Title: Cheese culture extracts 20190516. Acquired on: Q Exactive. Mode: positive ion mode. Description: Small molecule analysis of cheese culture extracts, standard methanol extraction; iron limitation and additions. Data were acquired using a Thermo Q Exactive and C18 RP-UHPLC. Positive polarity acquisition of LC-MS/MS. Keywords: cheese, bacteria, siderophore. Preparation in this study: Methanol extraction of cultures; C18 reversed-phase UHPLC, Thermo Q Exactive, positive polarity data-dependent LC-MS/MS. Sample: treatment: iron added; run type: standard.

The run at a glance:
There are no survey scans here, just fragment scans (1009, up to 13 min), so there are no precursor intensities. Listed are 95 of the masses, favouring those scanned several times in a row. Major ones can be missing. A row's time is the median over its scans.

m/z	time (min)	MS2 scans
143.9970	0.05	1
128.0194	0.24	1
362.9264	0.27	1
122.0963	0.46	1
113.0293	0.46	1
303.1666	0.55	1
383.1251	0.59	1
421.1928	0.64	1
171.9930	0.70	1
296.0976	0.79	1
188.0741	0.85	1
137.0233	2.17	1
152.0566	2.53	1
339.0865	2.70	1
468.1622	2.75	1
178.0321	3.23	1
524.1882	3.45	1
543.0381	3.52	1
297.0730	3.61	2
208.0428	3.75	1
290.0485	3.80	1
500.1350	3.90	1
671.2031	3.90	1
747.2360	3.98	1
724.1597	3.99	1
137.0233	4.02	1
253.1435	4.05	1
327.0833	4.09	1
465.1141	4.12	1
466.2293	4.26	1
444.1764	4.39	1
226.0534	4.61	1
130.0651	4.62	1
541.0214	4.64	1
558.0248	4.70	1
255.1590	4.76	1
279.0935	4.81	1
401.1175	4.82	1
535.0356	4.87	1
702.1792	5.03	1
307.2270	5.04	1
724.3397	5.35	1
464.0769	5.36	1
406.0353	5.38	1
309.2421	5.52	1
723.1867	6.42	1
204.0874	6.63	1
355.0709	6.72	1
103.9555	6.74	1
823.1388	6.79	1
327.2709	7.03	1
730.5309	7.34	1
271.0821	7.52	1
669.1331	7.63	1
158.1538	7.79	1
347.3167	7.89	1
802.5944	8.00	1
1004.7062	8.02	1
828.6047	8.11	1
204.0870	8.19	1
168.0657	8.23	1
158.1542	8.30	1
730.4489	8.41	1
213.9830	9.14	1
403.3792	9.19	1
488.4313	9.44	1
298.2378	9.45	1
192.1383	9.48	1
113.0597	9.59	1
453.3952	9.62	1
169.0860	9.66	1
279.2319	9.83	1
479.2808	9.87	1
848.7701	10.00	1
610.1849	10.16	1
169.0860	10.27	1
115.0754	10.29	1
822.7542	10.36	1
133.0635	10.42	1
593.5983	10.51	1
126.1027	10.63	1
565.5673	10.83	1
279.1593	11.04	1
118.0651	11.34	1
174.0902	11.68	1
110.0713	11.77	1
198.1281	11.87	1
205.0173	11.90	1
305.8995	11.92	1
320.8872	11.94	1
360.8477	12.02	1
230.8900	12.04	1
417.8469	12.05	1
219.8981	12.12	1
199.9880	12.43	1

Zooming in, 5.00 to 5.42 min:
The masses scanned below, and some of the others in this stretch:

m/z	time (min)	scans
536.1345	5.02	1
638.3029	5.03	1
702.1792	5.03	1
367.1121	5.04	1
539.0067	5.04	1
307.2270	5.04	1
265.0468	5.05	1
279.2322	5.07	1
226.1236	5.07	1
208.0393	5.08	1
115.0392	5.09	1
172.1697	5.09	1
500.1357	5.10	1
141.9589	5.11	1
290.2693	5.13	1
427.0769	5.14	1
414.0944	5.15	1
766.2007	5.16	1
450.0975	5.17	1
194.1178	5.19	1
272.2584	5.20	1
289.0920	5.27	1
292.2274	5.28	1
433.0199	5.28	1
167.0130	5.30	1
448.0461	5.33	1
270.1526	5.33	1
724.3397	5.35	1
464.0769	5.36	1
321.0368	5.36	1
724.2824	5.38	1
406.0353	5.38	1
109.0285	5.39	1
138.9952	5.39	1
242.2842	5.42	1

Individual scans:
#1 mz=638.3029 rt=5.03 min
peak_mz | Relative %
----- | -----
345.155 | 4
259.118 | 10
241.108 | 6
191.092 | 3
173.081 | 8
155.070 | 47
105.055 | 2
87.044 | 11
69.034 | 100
[M+NH4]+ of C28H44O15, probably CC(O)CC(=O)OC(C)CC(=O)OC(C)CC(=O)OC(C)CC(=O)OC(C)CC(=O)OC(C)CC(=O)OC(C)CC(=O)O. Estimated probability 0.78.
Possible structures for C28H44O15 [M+NH4]+ (probability): CC(O)CC(=O)OC(C)CC(=O)OC(C)CC(=O)OC(C)CC(=O)OC(C)CC(=O)OC(C)CC(=O)OC(C)CC(=O)O 78%; something else 22%
Assigned peaks: 345.155 C16H25O8+; 259.118 C12H19O6+; 241.108 C12H17O5+; 173.081 C8H13O4+; 155.070 C8H11O3+; 87.044 C4H7O2+; 69.034 C4H5O+

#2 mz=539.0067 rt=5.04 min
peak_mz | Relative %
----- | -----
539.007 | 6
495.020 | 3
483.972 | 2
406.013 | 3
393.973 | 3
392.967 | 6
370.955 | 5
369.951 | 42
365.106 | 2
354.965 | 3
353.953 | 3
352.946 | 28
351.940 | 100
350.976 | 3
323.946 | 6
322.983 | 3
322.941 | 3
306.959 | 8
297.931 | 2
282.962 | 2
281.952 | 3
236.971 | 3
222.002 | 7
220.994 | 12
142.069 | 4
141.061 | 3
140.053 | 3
Likely inorganic or metal-containing ion. Estimated probability 0.80.

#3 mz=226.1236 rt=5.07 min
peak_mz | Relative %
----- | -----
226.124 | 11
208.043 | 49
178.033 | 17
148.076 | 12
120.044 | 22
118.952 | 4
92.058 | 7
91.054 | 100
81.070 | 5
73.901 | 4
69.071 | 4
Ion C15H16NO+, likely [M+H]+ of C15H15NO; structure open. This scan alone may not settle the call. Estimated probability 0.84.
Possible structures for C15H15NO [M+H]+ (probability): N,N-dibenzylformamide, O=CN(Cc1ccccc1)Cc1ccccc1 28%; N-Benzyl-2-phenylacetamide, O=C(Cc1ccccc1)NCc1ccccc1 10%; something else 62%
Assigned peaks: 226.124 C15H16NO+ (precursor); 148.076 C9H10NO+ (C6H6 lost); 120.044 C7H6NO+; 91.054 C7H7+; 81.070 C6H9+; 69.071 C5H9+

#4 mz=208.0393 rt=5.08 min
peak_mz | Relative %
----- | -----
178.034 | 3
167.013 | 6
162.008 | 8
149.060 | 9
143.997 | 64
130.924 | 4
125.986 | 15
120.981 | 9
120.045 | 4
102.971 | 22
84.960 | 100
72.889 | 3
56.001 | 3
Likely calcium adduct ion: CaC7H10N3O2+. Estimated probability 0.80.

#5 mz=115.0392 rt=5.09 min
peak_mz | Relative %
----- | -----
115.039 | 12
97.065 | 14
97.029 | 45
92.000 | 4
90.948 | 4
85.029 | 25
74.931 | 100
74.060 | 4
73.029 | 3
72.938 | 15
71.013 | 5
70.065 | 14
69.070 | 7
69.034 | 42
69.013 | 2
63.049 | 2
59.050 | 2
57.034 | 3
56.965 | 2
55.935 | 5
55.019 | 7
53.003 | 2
Mass differences fit H2O to 97.029, CH2O to 85.029, CH2O2 to 69.034. Fragments with one fitting formula: 97.029 C5H5O2+, 85.029 C4H5O2+, 71.013 C3H3O2+, 69.034 C4H5O+, 55.019 C3H3O+. No formula scored well. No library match.

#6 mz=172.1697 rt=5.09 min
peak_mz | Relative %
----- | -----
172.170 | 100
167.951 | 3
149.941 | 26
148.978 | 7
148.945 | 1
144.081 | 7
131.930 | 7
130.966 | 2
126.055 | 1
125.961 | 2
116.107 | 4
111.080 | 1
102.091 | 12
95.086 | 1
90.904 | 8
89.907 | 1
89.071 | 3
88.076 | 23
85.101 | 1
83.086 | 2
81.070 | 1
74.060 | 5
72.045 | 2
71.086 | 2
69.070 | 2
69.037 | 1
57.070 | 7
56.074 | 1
Ion C10H22NO+, likely [M+H]+ of C10H21NO; structure open.

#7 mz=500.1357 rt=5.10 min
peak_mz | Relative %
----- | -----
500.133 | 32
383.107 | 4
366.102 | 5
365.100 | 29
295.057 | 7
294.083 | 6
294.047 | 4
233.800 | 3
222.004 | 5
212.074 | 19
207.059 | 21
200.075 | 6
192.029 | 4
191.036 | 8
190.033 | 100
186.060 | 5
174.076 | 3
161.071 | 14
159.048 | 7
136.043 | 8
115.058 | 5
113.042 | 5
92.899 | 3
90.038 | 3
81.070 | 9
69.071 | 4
Ion C21H30N3O5S3+, likely [M+H]+ of C21H29N3O5S3; structure open. Estimated probability 0.74.
Assigned peaks: 500.133 C21H30N3O5S3+ (precursor); 365.100 C17H21N2O3S2+; 295.057 C13H15N2O2S2+; 294.083 C11H20NO4S2+; 222.004 C10H8NOS2+; 212.074 C10H14NO2S+; 207.059 C10H11N2OS+; 190.033 C10H8NOS+; 161.071 C9H9N2O+; 159.048 C7H11O2S+; 136.043 C4H10NO2S+; 115.058 C6H11S+; 113.042 C6H9S+; 81.070 C6H9+

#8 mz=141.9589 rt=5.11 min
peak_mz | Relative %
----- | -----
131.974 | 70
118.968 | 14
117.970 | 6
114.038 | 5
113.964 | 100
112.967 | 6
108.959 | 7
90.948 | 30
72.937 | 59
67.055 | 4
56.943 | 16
Likely inorganic or metal-containing ion. Estimated probability 0.80.

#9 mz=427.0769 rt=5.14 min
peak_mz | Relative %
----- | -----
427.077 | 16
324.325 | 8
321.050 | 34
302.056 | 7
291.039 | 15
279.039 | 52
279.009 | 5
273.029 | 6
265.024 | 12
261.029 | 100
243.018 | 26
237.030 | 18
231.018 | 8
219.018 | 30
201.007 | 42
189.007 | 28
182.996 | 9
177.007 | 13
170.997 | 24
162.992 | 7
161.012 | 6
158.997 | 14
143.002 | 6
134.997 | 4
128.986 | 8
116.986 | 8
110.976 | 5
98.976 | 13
Mass differences fit C6H10O5 to 265.024. Candidate ion formulas, none certain: C11H25O13P2+ 0.15. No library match.

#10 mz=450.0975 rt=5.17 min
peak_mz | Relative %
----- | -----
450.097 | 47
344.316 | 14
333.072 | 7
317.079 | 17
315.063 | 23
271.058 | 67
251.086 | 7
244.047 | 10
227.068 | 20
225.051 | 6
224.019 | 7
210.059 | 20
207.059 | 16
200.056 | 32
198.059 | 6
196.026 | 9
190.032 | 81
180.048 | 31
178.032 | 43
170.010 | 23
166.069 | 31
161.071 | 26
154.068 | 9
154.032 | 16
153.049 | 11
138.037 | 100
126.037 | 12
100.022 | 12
Ion formula probably C20H24N3O3S3+. Estimated probability 0.61.
Assigned peaks: 450.097 C20H24N3O3S3+ (precursor); 333.072 C16H17N2O2S2+; 317.079 C16H17N2OS2+; 315.063 C16H15N2OS2+; 244.047 C10H14NO2S2+; 227.068 C10H15N2S2+; 225.051 C10H13N2S2+; 224.019 C10H10NOS2+; 210.059 C10H12NO2S+; 207.059 C10H11N2OS+; 200.056 C9H14NS2+; 198.059 C9H12NO2S+; 196.026 C9H10NS2+; 190.032 C10H8NOS+; 180.048 C9H10NOS+; 178.032 C9H8NOS+; 170.010 C7H8NS2+; 166.069 C9H12NS+; 161.071 C9H9N2O+; 154.068 C8H12NS+; 154.032 C7H8NOS+; 153.049 C7H9N2S+; 138.037 C7H8NS+; 126.037 C6H8NS+; 100.022 C4H6NS+

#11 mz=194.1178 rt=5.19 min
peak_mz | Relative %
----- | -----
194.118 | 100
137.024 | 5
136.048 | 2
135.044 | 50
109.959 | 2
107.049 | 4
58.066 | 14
Ion C11H16NO2+, likely [M]+ of C11H16NO2; structure open. Estimated probability 0.87.
Possible structures for C11H16NO2 [M]+ (probability): (4-carboxyphenyl)methyl-trimethylazanium, C[N+](C)(C)Cc1ccc(C(=O)O)cc1 55%; (3-carboxyphenyl)methyl-trimethylazanium, C[N+](C)(C)Cc1cccc(C(=O)O)c1 6%; something else 39%
Assigned peaks: 194.118 C11H16NO2+ (precursor); 135.044 C8H7O2+ (C3H9N lost); 107.049 C7H7O+ (C4H9NO lost); 58.066 C3H8N+

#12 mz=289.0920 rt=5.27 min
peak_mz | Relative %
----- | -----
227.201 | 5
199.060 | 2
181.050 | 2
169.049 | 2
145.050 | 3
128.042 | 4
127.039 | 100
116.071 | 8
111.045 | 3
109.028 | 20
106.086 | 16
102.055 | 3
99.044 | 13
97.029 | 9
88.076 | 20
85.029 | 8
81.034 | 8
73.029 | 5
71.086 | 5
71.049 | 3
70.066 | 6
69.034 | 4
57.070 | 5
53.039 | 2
Composition C12H17O8+; not identified further. Estimated probability 1.00.
Assigned peaks: 127.039 C6H7O3+; 109.028 C6H5O2+; 99.044 C5H7O2+; 97.029 C5H5O2+; 85.029 C4H5O2+; 81.034 C5H5O+; 73.029 C3H5O2+; 71.086 C5H11+; 57.070 C4H9+

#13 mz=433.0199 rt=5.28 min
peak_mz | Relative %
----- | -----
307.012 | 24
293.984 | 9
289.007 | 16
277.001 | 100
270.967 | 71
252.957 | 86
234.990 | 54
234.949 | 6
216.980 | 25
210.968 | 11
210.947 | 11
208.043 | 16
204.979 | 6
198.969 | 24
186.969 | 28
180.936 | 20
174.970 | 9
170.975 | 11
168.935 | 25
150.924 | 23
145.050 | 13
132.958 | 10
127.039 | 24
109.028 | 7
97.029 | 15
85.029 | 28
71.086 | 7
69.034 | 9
Mass differences fit C6H10O5 to 270.967, C6H12O6 to 252.957. Fragments with one fitting formula: 145.050 C6H9O4+, 127.039 C6H7O3+, 109.028 C6H5O2+, 97.029 C5H5O2+, 85.029 C4H5O2+, 71.086 C5H11+, 69.034 C4H5O+. No formula scored well. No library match.

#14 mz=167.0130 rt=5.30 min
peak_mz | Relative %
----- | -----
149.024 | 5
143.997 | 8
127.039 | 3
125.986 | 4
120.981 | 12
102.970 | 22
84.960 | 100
Likely inorganic or metal-containing ion. Estimated probability 0.80.

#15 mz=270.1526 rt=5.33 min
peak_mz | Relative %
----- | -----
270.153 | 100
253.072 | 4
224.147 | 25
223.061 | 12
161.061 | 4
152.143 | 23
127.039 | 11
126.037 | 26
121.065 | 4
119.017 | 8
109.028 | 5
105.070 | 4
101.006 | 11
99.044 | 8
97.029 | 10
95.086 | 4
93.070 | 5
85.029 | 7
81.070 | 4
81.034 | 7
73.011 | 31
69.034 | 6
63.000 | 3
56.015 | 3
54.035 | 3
Ion C14H24NO2S+, likely [M+H]+ of C14H23NO2S; structure open. Estimated probability 0.79.
Possible structures for C14H23NO2S [M+H]+ (probability): CCCCCCCC(=O)OCCc1scnc1C 36%; something else 64%
Assigned peaks: 270.153 C14H24NO2S+ (precursor); 224.147 C13H22NS+ (CH2O2 lost); 152.143 C10H18N+; 126.037 C6H8NS+; 121.065 C8H9O+; 119.017 C4H7O2S+; 109.028 C6H5O2+; 105.070 C8H9+; 101.006 C4H5OS+; 99.044 C5H7O2+; 97.029 C5H5O2+; 95.086 C7H11+; 93.070 C7H9+; 85.029 C4H5O2+; 81.070 C6H9+; 81.034 C5H5O+; 73.011 C3H5S+; 69.034 C4H5O+; 54.035 C3H4N+

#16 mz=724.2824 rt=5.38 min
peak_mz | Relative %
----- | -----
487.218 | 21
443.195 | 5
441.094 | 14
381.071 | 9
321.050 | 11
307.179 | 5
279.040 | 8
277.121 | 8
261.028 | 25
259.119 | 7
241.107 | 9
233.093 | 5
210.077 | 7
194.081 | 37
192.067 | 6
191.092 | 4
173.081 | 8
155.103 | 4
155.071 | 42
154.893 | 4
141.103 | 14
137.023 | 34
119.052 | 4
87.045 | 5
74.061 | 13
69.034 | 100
Ion formula probably C34H46NO16+. Estimated probability 0.59.
Assigned peaks: 487.218 C23H35O11+; 261.028 C12H7NO6+•; 241.107 C12H17O5+; 210.077 C10H12NO4+; 194.081 C10H12NO3+; 191.092 C8H15O5+; 173.081 C8H13O4+; 155.071 C8H11O3+; 137.023 C7H5O3+; 87.045 C4H7O2+; 69.034 C4H5O+

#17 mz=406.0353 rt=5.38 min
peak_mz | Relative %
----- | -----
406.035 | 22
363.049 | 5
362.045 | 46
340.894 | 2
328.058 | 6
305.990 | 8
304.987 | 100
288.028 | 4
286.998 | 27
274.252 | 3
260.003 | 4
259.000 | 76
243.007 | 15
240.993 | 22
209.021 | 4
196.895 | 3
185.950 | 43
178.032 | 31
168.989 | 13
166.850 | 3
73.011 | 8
Ion C17H16N3O3S3+, likely [M+H]+ of C17H15N3O3S3; structure open. Estimated probability 0.74.
Possible structures for C17H15N3O3S3 [M+H]+ (probability): CC1(C(=O)O)CSC(c2csc(C3CSC(c4ccccc4O)=N3)n2)=N1 (in silico) 22%; something else 78%
Assigned peaks: 406.035 C17H16N3O3S3+ (precursor); 362.045 C16H16N3OS3+ (CO2 lost); 328.058 C16H14N3OS2+ (CH2O2S lost); 304.987 C13H9N2OS3+; 286.998 C10H11N2O2S3+; 259.000 C12H7N2OS2+; 243.007 C9H11N2S3+; 240.993 C9H9N2S3+; 209.021 C9H9N2S2+; 178.032 C9H8NOS+; 168.989 C6H5N2S2+; 73.011 C3H5S+

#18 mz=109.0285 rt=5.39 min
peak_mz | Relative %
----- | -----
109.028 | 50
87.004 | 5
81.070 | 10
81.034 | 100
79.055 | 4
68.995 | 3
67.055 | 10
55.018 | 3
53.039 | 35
Composition C6H5O2+; not identified further. Estimated probability 1.00.
Possible structures (probability): 1,4-benzoquinone, O=C1C=CC(=O)C=C1 as [M+H]+ 27%; 5-Hydroxymethyl-2-furancarboxaldehyde, O=Cc1ccc(CO)o1 as [M+H-H2O]+ 10%; 1,2-Benzoquinone, O=C1C=CC=CC1=O as [M+H]+ 6%; something else 57%
Assigned peaks: 109.028 C6H5O2+ (precursor); 81.034 C5H5O+ (CO lost); 53.039 C4H5+ (C2O2 lost)

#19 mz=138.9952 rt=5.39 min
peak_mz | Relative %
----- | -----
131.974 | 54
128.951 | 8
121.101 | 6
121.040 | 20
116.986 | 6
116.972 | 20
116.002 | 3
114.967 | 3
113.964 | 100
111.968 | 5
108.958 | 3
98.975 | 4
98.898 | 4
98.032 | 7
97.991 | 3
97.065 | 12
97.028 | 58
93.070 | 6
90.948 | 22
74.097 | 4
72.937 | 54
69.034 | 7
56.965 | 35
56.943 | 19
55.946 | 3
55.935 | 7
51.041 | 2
Likely iron adduct ion: FeC4H7N2+. Estimated probability 0.96.

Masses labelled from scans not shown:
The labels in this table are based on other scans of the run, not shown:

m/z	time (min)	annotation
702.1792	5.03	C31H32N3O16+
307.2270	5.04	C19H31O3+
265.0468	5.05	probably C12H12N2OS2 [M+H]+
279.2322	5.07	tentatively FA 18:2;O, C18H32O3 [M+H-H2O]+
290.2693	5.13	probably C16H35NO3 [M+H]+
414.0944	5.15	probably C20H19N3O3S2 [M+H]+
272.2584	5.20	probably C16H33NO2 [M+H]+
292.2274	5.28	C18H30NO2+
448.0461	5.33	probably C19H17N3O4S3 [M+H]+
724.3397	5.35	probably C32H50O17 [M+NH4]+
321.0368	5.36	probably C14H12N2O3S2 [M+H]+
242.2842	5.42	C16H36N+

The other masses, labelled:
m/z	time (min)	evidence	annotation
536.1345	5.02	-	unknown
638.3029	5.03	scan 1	likely CC(O)CC(=O)OC(C)CC(=O)OC(C)CC(=O)OC(C)CC(=O)OC(C)CC(=O)OC(C)CC(=O)OC(C)CC(=O)O, C28H44O15 [M+NH4]+, usually a lab contaminant
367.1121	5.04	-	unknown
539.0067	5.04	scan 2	probably an inorganic or metal-containing ion
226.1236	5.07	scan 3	probably C15H15NO [M+H]+
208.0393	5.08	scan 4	probably a calcium adduct ion
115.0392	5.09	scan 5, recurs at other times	unknown (perhaps background, or a peak's tail)
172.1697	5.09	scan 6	probably C10H21NO [M+H]+
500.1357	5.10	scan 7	probably C21H29N3O5S3 [M+H]+
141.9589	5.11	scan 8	probably an inorganic or metal-containing ion
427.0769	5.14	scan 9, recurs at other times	unknown (perhaps background, or a peak's tail)
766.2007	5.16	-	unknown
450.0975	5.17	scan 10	tentatively C20H24N3O3S3+
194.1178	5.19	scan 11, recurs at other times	probably C11H16NO2 [M]+ (perhaps background, or a peak's tail)
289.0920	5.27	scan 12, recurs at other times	C12H17O8+ (perhaps background, or a peak's tail)
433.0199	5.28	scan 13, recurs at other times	unknown (perhaps background, or a peak's tail)
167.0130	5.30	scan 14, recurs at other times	probably an inorganic or metal-containing ion (perhaps background, or a peak's tail)
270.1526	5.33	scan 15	probably C14H23NO2S [M+H]+
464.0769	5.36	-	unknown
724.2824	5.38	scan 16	tentatively C34H46NO16+
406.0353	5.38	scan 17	probably C17H15N3O3S3 [M+H]+
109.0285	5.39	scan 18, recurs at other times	C6H5O2+ (perhaps background, or a peak's tail)
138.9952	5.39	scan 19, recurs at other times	probably an iron adduct ion (perhaps background, or a peak's tail)